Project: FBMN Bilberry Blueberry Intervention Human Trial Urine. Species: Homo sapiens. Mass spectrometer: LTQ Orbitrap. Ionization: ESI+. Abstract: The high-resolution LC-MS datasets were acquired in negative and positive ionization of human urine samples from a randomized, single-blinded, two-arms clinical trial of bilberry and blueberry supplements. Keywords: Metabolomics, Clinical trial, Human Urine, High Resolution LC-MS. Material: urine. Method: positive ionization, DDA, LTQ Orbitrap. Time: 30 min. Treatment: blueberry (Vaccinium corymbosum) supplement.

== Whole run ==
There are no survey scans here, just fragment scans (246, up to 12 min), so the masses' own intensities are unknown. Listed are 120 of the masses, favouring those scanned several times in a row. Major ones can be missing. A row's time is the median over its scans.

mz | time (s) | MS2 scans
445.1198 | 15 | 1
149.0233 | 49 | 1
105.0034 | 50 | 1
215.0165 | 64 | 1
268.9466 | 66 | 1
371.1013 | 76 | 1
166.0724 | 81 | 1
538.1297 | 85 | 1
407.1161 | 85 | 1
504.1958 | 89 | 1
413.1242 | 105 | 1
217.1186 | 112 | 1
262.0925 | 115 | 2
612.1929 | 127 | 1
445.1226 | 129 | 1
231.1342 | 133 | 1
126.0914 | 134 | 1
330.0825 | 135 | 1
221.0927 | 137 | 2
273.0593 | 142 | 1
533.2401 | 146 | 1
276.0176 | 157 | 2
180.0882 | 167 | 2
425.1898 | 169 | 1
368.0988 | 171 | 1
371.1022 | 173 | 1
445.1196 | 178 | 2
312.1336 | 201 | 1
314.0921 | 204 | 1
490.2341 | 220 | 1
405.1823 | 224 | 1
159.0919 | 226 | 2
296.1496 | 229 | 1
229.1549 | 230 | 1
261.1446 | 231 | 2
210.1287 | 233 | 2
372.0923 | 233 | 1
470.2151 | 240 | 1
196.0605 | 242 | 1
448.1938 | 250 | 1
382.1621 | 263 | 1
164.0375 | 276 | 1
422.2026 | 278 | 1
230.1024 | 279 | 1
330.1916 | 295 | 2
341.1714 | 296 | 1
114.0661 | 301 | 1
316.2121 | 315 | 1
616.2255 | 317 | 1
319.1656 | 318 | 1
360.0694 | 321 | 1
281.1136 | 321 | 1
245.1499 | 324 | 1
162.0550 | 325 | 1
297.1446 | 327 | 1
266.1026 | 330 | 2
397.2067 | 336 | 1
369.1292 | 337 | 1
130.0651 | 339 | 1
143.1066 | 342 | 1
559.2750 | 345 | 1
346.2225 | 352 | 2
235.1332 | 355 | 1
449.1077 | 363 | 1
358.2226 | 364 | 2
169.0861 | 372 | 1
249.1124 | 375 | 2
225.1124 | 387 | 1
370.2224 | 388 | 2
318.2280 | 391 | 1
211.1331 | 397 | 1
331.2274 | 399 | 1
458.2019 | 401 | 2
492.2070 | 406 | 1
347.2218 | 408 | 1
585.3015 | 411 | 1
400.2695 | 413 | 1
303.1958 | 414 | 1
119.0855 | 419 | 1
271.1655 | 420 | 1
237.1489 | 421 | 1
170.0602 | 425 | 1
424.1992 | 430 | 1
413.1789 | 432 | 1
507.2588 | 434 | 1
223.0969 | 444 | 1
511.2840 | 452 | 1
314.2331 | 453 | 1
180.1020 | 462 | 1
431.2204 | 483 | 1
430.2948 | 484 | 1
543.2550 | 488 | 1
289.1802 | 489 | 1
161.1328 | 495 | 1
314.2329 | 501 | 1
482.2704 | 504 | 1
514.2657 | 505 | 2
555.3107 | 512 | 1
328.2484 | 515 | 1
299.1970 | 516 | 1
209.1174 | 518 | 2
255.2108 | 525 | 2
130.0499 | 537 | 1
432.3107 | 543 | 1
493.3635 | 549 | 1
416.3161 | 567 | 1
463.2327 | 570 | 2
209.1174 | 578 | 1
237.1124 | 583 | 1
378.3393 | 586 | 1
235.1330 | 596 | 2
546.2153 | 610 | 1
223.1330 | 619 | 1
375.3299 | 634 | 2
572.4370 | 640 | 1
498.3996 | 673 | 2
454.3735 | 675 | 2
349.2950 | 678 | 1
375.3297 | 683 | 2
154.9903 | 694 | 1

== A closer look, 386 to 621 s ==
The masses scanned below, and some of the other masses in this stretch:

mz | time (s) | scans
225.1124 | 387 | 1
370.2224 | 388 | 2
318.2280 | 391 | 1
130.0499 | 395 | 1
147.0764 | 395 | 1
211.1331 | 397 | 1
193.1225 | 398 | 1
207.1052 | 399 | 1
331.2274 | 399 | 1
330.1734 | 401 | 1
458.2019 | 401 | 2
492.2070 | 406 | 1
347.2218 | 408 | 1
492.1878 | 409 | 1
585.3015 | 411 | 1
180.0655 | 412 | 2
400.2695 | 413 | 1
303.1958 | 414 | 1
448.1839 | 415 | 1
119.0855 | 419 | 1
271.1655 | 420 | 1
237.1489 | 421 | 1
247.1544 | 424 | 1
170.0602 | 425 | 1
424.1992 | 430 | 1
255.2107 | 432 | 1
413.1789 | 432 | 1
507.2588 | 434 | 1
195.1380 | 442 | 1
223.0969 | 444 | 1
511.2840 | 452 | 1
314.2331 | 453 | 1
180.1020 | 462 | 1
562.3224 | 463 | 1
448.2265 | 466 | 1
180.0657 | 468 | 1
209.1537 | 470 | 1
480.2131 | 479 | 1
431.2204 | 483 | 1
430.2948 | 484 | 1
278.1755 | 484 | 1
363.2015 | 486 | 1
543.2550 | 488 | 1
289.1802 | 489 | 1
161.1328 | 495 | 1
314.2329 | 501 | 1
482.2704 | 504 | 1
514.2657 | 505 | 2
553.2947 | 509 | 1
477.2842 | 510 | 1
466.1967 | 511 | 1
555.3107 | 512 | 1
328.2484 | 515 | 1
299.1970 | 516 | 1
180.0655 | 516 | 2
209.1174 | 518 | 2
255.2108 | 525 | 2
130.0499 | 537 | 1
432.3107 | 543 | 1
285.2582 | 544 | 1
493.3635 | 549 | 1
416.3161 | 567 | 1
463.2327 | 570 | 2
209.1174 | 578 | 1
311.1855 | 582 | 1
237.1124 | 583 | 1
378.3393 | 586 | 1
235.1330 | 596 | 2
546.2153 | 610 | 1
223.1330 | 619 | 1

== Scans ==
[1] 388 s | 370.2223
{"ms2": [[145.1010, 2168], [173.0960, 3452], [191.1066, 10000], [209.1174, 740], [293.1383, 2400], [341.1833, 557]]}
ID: Ion C19H32NO6+, likely [M+NH4]+ of C19H28O6; structure open.
Assigned peaks: 293.1383 C16H21O5+; 209.1174 C12H17O3+; 191.1066 C12H15O2+; 173.0960 C12H13O+; 145.1010 C11H13+

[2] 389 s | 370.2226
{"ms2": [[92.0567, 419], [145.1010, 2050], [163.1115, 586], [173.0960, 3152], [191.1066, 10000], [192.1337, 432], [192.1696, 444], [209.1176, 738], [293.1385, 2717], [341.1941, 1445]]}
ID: Ion C19H32NO6+, likely [M+NH4]+ of C19H28O6; structure open.
Assigned peaks: 341.1941 C18H29O6+ (CH3N lost); 293.1385 C16H21O5+; 209.1176 C12H17O3+; 191.1066 C12H15O2+; 173.0960 C12H13O+; 163.1115 C11H15O+; 145.1010 C11H13+

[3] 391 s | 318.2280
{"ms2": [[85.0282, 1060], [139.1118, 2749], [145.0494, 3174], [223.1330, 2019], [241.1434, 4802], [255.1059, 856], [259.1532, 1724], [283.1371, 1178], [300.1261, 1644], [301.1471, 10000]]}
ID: Precursor loses C3H9N to 259.1532. No confident formula. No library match.

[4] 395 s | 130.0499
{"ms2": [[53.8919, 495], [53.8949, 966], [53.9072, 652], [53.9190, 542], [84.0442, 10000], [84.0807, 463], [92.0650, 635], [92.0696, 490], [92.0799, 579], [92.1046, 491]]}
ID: The ion is C5H8NO3+. This scan alone may not settle the call.
Assigned peaks: 84.0442 C4H6NO+ (CH2O2 lost)

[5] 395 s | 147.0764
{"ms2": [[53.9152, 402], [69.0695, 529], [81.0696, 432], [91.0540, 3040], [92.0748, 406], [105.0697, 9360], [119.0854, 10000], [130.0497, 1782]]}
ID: Ion formula probably C5H11N2O3+. Some main peaks are unassigned, so the spectrum may be mixed.

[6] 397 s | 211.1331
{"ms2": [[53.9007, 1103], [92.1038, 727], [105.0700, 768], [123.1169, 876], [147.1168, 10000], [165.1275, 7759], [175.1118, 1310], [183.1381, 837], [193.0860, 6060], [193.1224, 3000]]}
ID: Ion C12H19O3+, likely [M+H]+ of C12H18O3; structure open.
Assigned peaks: 193.1224 C12H17O2+ (H2O lost); 183.1381 C11H19O2+ (CO lost); 175.1118 C12H15O+ (2 H2O lost); 165.1275 C11H17O+ (CH2O2 lost); 147.1168 C11H15+ (CH2O2 + H2O lost); 123.1169 C9H15+ (C3H4O3 lost); 105.0700 C8H9+

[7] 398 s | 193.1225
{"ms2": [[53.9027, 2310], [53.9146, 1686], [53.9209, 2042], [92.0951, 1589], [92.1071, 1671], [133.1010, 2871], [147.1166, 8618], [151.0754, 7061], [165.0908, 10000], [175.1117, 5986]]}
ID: Appears at about the same time as scan 6, and together they fit one molecule, C12H18O3, as [M+H]+ there and [M+H-H2O]+ here. So this ion is probably C12H17O2+.
Possible structures for C12H16O2 [M+H]+ (probability): Senkyunolide A, CCCCC1OC(=O)C2=C1CCC=C2 0.29; something else 0.71
Assigned peaks: 175.1117 C12H15O+ (H2O lost); 165.0908 C10H13O2+ (C2H4 lost); 151.0754 C9H11O2+ (C3H6 lost); 147.1166 C11H15+ (CH2O2 lost); 133.1010 C10H13+ (C2H4O2 lost)

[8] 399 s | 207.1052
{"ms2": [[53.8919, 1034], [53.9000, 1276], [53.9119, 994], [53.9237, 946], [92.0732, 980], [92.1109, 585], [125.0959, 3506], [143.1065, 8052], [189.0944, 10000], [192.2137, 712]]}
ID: Ion formula probably C9H19O3S+. This scan alone may not settle the call.
Assigned peaks: 189.0944 C9H17O2S+ (H2O lost); 143.1065 C8H15O2+ (CH4OS lost); 125.0959 C8H13O+

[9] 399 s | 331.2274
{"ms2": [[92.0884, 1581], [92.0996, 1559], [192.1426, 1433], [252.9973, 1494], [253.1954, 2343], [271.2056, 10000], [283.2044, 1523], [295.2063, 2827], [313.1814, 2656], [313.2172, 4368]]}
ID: Ion formula probably C21H31O3+.

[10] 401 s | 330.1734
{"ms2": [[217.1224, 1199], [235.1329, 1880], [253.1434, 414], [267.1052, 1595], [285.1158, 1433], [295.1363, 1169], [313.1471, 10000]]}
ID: Ion formula probably C16H28NO4S+.
Assigned peaks: 313.1471 C16H25O4S+ (NH3 lost); 295.1363 C16H23O3S+ (H2O + NH3 lost); 285.1158 C14H21O4S+ (C2H7N lost); 267.1052 C14H19O3S+; 253.1434 C14H21O4+ (C2H7NS lost); 235.1329 C14H19O3+; 217.1224 C14H17O2+

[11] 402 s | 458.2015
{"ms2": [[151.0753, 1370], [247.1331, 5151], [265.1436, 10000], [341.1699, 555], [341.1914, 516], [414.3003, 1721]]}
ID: Ion C21H32NO10+, likely [M+NH4]+ of C21H28O10; structure open. This scan alone may not settle the call.
Assigned peaks: 265.1436 C15H21O4+; 247.1331 C15H19O3+; 151.0753 C9H11O2+

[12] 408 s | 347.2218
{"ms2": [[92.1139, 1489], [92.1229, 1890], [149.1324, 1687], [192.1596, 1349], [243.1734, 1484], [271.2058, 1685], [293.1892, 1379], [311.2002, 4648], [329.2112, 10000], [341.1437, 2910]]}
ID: The ion is C21H31O4+.
Possible structures for C21H30O4 [M+H]+ (probability): Corticosterone, CC12CCC(=O)C=C1CCC1C2C(O)CC2(C)C(C(=O)CO)CCC12 0.10; 6beta,11alpha-Dihydroxyprogesterone, CC(=O)C1CCC2C3CC(O)C4=CC(=O)CCC4(C)C3C(O)CC12C 0.07; 2beta,21-Dihydroxypregn-4-ene-3,20-dione, CC12CC(O)C(=O)C=C1CCC1C2CCC2(C)C(C(=O)CO)CCC12 0.06; CC(=O)C1(O)CCC2C3CC=C4CC(O)CCC4(C)C3C(=O)CC21C 0.05; something else 0.72
Assigned peaks: 329.2112 C21H29O3+ (H2O lost); 311.2002 C21H27O2+ (2 H2O lost); 293.1892 C21H25O+ (3 H2O lost); 271.2058 C19H27O+ (C2H4O3 lost); 243.1734 C17H23O+; 149.1324 C11H17+

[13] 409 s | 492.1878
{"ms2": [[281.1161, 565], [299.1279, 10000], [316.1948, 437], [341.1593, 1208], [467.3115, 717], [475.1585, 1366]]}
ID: Ion C24H30NO10+, likely [M+NH4]+ of C24H26O10; structure open. This scan alone may not settle the call.
Assigned peaks: 475.1585 C24H27O10+ (NH3 lost); 341.1593 C17H25O7+; 299.1279 C18H19O4+; 281.1161 C18H17O3+

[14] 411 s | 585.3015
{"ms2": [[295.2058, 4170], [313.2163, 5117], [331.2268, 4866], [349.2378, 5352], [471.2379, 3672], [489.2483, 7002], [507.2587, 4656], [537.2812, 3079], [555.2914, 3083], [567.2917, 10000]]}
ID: Precursor loses H2O to 567.2917, CH2O to 555.2914. No confident formula. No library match.

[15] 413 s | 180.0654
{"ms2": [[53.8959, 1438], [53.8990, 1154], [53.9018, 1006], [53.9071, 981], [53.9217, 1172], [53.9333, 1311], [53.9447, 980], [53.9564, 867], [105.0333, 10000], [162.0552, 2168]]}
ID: [M+H]+ of C9H9NO3; a weak lead is Hippuric acid, O=C(O)CNC(=O)c1ccccc1 or something close to it.
Possible structures for C9H9NO3 [M+H]+ (probability): Hippuric acid, O=C(O)CNC(=O)c1ccccc1 0.30; something else 0.70
Assigned peaks: 162.0552 C9H8NO2+ (H2O lost); 105.0333 C7H5O+ (C2H5NO2 lost)

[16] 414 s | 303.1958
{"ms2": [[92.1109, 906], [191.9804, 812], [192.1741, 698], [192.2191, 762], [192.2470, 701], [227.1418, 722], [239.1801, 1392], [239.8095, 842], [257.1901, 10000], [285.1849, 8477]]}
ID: Ion formula probably C19H27O3+. Possibly formed in the source.
Assigned peaks: 285.1849 C19H25O2+ (H2O lost); 257.1901 C18H25O+ (CH2O2 lost); 227.1418 C16H19O+ (C3H8O2 lost)

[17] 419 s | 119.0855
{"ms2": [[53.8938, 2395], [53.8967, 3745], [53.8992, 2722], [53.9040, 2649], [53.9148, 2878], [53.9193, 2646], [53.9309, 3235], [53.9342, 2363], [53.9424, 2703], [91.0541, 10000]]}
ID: Ion formula probably C9H11+. Some main peaks are unassigned, so the spectrum may be mixed.

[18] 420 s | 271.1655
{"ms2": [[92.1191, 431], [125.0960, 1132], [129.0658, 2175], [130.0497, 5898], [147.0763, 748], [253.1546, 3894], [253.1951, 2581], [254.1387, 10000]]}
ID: Probably FA 8:1 amide of glutamine, C13H22N2O4, as [M+H]+.
Assigned peaks: 254.1387 C13H20NO4+ (NH3 lost); 253.1546 C13H21N2O3+ (H2O lost); 147.0763 C5H11N2O3+; 130.0497 C5H8NO3+; 129.0658 C5H9N2O2+; 125.0960 C8H13O+

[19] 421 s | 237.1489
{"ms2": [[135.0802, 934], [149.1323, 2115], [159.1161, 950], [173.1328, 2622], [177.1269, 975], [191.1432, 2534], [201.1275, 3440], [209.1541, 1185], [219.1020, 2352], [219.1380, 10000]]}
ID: The ion is C14H21O3+.
Assigned peaks: 219.1380 C14H19O2+ (H2O lost); 209.1541 C13H21O2+ (CO lost); 201.1275 C14H17O+ (2 H2O lost); 191.1432 C13H19O+ (CH2O2 lost); 177.1269 C12H17O+ (C2H4O2 lost); 173.1328 C13H17+ (CH2O2 + H2O lost); 159.1161 C12H15+ (C2H6O3 lost); 149.1323 C11H17+ (C3H4O3 lost); 135.0802 C9H11O+

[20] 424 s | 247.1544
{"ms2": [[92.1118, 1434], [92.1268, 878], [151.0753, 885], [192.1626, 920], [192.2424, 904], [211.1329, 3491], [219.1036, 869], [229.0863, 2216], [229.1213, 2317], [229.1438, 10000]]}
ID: Precursor loses H2O to 229.1438, 2 H2O to 211.1329. Candidate ion formulas, none certain: C12H23O5+ 0.24. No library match.

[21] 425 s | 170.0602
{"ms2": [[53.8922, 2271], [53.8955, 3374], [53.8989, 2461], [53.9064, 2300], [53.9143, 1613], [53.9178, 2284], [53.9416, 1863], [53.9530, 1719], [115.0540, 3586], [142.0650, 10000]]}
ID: Ion formula probably C11H8NO+. Some main peaks are unassigned, so the spectrum may be mixed.

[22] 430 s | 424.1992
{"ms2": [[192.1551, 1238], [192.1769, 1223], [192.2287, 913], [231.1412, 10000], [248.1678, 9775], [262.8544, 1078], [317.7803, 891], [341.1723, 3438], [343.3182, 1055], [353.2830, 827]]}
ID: Ion formula probably C18H34NO8S+.
Assigned peaks: 248.1678 C12H26NO2S+; 231.1412 C12H23O2S+

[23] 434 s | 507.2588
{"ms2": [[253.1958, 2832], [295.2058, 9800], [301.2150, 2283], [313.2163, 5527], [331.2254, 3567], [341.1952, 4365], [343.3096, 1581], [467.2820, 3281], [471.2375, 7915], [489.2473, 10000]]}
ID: Ion formula probably C27H39O9+.
Assigned peaks: 489.2473 C27H37O8+ (H2O lost); 471.2375 C27H35O7+ (2 H2O lost); 341.1952 C18H29O6+; 331.2254 C21H31O3+; 313.2163 C21H29O2+; 301.2150 C20H29O2+; 295.2058 C21H27O+

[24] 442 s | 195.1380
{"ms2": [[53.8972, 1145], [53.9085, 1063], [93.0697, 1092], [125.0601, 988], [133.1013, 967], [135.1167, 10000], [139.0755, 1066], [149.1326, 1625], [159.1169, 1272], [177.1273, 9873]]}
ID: Ion C12H19O2+, likely [M+H]+ of C12H18O2; structure open.
Assigned peaks: 177.1273 C12H17O+ (H2O lost); 159.1169 C12H15+ (2 H2O lost); 149.1326 C11H17+ (CH2O2 lost); 139.0755 C8H11O2+ (C4H8 lost); 135.1167 C10H15+ (C2H4O2 lost); 133.1013 C10H13+ (C2H6O2 lost); 125.0601 C7H9O2+ (C5H10 lost); 93.0697 C7H9+

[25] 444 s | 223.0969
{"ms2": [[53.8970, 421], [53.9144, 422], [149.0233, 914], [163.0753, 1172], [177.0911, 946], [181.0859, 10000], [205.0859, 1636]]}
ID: Ion C12H15O4+, likely [M+H]+ of C12H14O4; structure open.
Assigned peaks: 205.0859 C12H13O3+ (H2O lost); 181.0859 C10H13O3+ (C2H2O lost); 177.0911 C11H13O2+ (CH2O2 lost); 163.0753 C10H11O2+ (C2H4O2 lost); 149.0233 C8H5O3+ (C4H10O lost)

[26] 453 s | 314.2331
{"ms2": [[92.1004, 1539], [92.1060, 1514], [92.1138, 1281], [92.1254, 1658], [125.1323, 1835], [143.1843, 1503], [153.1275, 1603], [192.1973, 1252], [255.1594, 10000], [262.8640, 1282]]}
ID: The ion is C17H32NO4+. Class: Fatty Acyls. This scan alone may not settle the call.
Assigned peaks: 255.1594 C14H23O4+ (C3H9N lost); 153.1275 C10H17O+; 125.1323 C9H17+

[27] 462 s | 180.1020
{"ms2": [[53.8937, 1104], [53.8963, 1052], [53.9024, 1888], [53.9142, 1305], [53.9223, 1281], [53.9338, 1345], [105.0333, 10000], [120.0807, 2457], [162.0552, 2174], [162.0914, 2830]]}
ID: Ion C10H14NO2+, likely [M+H]+ of C10H13NO2; structure open.
Assigned peaks: 162.0914 C10H12NO+ (H2O lost); 120.0807 C8H10N+ (C2H4O2 lost); 105.0333 C7H5O+ (C3H9NO lost)

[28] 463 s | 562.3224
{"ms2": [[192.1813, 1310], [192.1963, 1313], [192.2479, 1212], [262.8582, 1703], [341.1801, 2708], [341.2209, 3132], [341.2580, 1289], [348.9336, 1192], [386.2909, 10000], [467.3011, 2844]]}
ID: Precursor loses C6H8O6 to 386.2909. No confident formula. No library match.

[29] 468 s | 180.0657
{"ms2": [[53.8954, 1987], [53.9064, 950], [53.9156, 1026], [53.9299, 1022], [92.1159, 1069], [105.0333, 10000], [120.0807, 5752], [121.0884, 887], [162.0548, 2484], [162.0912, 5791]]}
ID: Ion C9H10NO3+, likely [M+H]+ of C9H9NO3; structure open.
Possible structures for C9H9NO3 [M+H]+ (probability): Hippuric acid, O=C(O)CNC(=O)c1ccccc1 0.34; something else 0.66
Assigned peaks: 162.0548 C9H8NO2+ (H2O lost); 105.0333 C7H5O+ (C2H5NO2 lost)

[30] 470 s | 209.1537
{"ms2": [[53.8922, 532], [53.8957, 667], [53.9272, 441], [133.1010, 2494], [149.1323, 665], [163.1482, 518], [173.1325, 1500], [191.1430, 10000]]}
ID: Ion C13H21O2+, likely [M+H]+ of C13H20O2; structure open.
Possible structures for C13H20O2 [M+H]+ (probability): CC(=O)C=CC12OC1(C)CCCC2(C)C 0.46; CC1CC=C2C(C)(C)CC(=O)CC2(C)O1 0.08; 1-(4,4,7a-trimethyl-2,5-dihydro-1-benzofuran-2-yl)ethanol, CC(O)C1C=C2C(C)(C)CC=CC2(C)O1 0.03; something else 0.43
Assigned peaks: 191.1430 C13H19O+ (H2O lost); 173.1325 C13H17+ (2 H2O lost); 163.1482 C12H19+ (CH2O2 lost); 149.1323 C11H17+ (C2H4O2 lost); 133.1010 C10H13+ (C3H8O2 lost)

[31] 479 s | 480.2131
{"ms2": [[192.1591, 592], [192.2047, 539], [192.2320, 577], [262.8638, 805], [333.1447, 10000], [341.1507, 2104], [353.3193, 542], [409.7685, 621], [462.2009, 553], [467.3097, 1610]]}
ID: Ion formula probably C26H30N3O6+.
Assigned peaks: 462.2009 C26H28N3O5+ (H2O lost); 341.1507 C22H19N3O+•; 333.1447 C17H21N2O5+

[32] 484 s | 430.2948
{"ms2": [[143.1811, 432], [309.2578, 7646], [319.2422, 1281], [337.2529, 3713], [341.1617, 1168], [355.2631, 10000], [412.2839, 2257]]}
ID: The ion is C26H40NO4+. Class: Steroids and steroid derivatives.
Possible structures for C26H41NO5 [M+H-H2O]+ (probability): CC(CCC(=O)NCC(=O)O)C1CCC2C3CCC4CC(O)CCC4(C)C3CC(=O)C12C (in silico) 0.11; something else 0.89
Assigned peaks: 412.2839 C26H38NO3+ (H2O lost); 355.2631 C24H35O2+ (C2H5NO2 lost); 337.2529 C24H33O+ (C2H7NO3 lost); 319.2422 C24H31+; 309.2578 C23H33+

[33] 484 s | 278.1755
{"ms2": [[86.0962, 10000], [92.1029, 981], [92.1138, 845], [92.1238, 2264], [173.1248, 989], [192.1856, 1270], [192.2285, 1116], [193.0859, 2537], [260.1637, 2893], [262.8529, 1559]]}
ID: Precursor loses H2O to 260.1637. Candidate ion formulas, none certain: C16H24NO3+ 0.42. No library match.

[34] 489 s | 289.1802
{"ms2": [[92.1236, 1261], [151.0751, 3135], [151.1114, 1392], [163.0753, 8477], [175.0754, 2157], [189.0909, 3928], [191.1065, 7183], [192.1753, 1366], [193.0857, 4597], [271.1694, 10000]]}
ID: The ion is C18H25O3+.
Assigned peaks: 271.1694 C18H23O2+ (H2O lost); 193.0857 C11H13O3+ (C7H12 lost); 191.1065 C12H15O2+ (C6H10O lost); 189.0909 C12H13O2+; 175.0754 C11H11O2+; 163.0753 C10H11O2+; 151.1114 C10H15O+; 151.0751 C9H11O2+

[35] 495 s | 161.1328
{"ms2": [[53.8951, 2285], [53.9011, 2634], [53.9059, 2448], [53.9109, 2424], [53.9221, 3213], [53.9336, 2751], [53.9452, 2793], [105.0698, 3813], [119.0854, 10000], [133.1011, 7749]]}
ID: Ion formula probably C12H17+. This scan alone may not settle the call. Some main peaks are unassigned, so the spectrum may be mixed.

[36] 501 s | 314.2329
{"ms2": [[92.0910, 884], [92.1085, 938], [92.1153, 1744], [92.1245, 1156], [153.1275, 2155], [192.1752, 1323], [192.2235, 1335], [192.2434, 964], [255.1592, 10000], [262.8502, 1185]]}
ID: Ion formula probably C17H32NO4+.
Assigned peaks: 255.1592 C14H23O4+ (C3H9N lost); 192.1752 C13H22N+; 153.1275 C10H17O+

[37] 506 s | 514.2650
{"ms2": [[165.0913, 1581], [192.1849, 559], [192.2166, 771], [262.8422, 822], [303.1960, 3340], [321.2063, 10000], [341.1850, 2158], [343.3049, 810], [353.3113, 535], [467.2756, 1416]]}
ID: Ion C25H40NO10+, likely [M+NH4]+ of C25H36O10; structure open. This scan alone may not settle the call.
Assigned peaks: 321.2063 C19H29O4+; 165.0913 C10H13O2+

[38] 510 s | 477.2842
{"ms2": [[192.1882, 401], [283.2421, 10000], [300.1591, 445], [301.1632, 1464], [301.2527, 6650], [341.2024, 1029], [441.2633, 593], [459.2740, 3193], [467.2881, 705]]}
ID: Precursor loses H2O to 459.2740, C6H8O6 to 301.2527. No confident formula. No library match.

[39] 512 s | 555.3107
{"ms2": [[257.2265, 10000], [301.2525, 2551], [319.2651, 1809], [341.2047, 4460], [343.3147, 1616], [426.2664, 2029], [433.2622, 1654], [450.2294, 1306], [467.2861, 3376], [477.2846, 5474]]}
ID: Precursor loses C5H7NO3 to 426.2664. No confident formula. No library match.

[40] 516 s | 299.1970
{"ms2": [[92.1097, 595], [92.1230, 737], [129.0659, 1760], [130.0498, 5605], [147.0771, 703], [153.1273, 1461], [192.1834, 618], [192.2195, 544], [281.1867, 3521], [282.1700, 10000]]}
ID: Ion formula probably C15H27N2O4+.
Assigned peaks: 282.1700 C15H24NO4+ (NH3 lost); 153.1273 C10H17O+; 130.0498 C5H8NO3+; 129.0659 C5H9N2O2+

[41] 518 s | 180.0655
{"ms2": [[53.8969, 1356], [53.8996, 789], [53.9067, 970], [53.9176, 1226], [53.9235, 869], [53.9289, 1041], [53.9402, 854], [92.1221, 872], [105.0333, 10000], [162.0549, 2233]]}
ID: [M+H]+ of C9H9NO3; a weak lead is Hippuric acid, O=C(O)CNC(=O)c1ccccc1 or something close to it.
Possible structures for C9H9NO3 [M+H]+ (probability): Hippuric acid, O=C(O)CNC(=O)c1ccccc1 0.30; something else 0.70
Assigned peaks: 162.0549 C9H8NO2+ (H2O lost); 105.0333 C7H5O+ (C2H5NO2 lost)

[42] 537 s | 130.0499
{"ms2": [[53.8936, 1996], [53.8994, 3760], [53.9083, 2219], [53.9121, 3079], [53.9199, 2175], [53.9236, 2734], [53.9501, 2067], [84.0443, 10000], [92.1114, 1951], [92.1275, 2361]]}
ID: Ion formula probably C5H8NO3+. This scan alone may not settle the call. Some main peaks are unassigned, so the spectrum may be mixed.

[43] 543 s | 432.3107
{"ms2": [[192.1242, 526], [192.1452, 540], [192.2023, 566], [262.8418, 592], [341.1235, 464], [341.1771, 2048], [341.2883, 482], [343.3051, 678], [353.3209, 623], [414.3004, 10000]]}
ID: The ion is C26H42NO4+.
Assigned peaks: 414.3004 C26H40NO3+ (H2O lost)

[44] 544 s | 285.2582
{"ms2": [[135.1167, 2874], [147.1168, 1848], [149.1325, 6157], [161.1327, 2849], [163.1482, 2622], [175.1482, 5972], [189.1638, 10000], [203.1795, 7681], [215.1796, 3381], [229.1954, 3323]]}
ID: The ion is C21H33+.
Assigned peaks: 229.1954 C17H25+ (C4H8 lost); 215.1796 C16H23+ (C5H10 lost); 203.1795 C15H23+ (C6H10 lost); 189.1638 C14H21+ (C7H12 lost); 175.1482 C13H19+; 163.1482 C12H19+; 161.1327 C12H17+; 149.1325 C11H17+; 147.1168 C11H15+; 135.1167 C10H15+

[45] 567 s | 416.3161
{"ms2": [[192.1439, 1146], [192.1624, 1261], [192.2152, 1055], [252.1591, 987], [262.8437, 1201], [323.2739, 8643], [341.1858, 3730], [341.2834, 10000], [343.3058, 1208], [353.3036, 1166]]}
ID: The ion is C26H42NO3+.

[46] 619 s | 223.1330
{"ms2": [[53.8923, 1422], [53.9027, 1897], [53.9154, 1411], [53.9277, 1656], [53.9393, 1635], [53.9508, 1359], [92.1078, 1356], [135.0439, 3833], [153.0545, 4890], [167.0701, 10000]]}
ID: The ion is C13H19O3+.
Assigned peaks: 167.0701 C9H11O3+ (C4H8 lost); 153.0545 C8H9O3+ (C5H10 lost); 135.0439 C8H7O2+ (C5H12O lost)

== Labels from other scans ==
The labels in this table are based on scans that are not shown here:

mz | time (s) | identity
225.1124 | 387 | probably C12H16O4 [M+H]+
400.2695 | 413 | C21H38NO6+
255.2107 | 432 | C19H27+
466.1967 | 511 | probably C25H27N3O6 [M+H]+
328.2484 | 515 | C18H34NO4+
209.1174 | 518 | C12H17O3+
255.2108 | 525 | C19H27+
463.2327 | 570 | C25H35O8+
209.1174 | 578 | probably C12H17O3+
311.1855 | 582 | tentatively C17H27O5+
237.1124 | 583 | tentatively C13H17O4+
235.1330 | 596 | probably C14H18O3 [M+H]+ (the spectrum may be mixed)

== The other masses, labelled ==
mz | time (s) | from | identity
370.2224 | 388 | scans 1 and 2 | probably C19H28O6 [M+NH4]+
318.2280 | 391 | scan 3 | not assigned
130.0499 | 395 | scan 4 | probably C5H8NO3+
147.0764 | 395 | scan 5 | tentatively C5H11N2O3+ (the spectrum may be mixed)
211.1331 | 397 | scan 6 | probably C12H18O3 [M+H]+
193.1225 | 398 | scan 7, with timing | probably [M+H-H2O]+ of the molecule that gives 211.1331 (C12H18O3)
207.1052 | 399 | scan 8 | tentatively C9H19O3S+
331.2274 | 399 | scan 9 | tentatively C21H31O3+
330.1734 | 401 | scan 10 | tentatively C16H28NO4S+
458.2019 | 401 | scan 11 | probably C21H28O10 [M+NH4]+
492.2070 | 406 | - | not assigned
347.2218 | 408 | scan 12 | C21H31O4+
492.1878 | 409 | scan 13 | probably C24H26O10 [M+NH4]+
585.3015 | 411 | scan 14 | not assigned
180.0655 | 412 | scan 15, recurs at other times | tentatively Hippuric acid or an isomer, C9H9NO3 [M+H]+ (perhaps background, or a peak's tail)
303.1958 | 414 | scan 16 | tentatively C19H27O3+
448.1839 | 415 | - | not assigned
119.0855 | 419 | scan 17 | tentatively C9H11+ (the spectrum may be mixed)
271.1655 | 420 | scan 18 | likely FA 8:1 amide of glutamine, C13H22N2O4 [M+H]+
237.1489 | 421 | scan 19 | C14H21O3+
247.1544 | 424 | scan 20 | not assigned
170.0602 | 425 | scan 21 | tentatively C11H8NO+ (the spectrum may be mixed)
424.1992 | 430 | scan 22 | tentatively C18H34NO8S+
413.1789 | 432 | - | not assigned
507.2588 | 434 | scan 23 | tentatively C27H39O9+
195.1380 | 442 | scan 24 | probably C12H18O2 [M+H]+
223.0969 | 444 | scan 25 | probably C12H14O4 [M+H]+
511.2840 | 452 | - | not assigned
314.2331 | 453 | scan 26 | probably C17H32NO4+
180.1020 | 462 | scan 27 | probably C10H13NO2 [M+H]+
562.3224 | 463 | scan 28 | not assigned
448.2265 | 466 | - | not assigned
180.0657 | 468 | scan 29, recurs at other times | probably C9H9NO3 [M+H]+ (perhaps background, or a peak's tail)
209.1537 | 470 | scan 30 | probably C13H20O2 [M+H]+
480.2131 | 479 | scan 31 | tentatively C26H30N3O6+
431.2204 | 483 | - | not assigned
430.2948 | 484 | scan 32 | C26H40NO4+
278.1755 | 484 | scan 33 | not assigned
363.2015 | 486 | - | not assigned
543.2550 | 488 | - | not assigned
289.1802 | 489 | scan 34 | C18H25O3+
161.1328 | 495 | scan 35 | tentatively C12H17+ (the spectrum may be mixed)
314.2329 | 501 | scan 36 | tentatively C17H32NO4+
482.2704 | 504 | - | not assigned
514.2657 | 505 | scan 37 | probably C25H36O10 [M+NH4]+
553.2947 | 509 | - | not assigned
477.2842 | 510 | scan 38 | not assigned
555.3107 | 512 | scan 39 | not assigned
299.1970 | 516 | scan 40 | tentatively C15H27N2O4+
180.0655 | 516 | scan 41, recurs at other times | tentatively Hippuric acid or an isomer, C9H9NO3 [M+H]+ (perhaps background, or a peak's tail)
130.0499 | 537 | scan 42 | tentatively C5H8NO3+ (the spectrum may be mixed)
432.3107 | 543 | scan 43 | C26H42NO4+
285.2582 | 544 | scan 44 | C21H33+
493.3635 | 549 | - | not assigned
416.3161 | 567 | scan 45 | probably C26H42NO3+
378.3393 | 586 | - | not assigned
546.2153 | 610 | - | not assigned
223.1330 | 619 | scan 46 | C13H19O3+

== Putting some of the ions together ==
- At 397 s, 2 masses probably come from one molecule, C12H18O3: 211.1331 [M+H]+ and 193.1225 [M+H-H2O]+.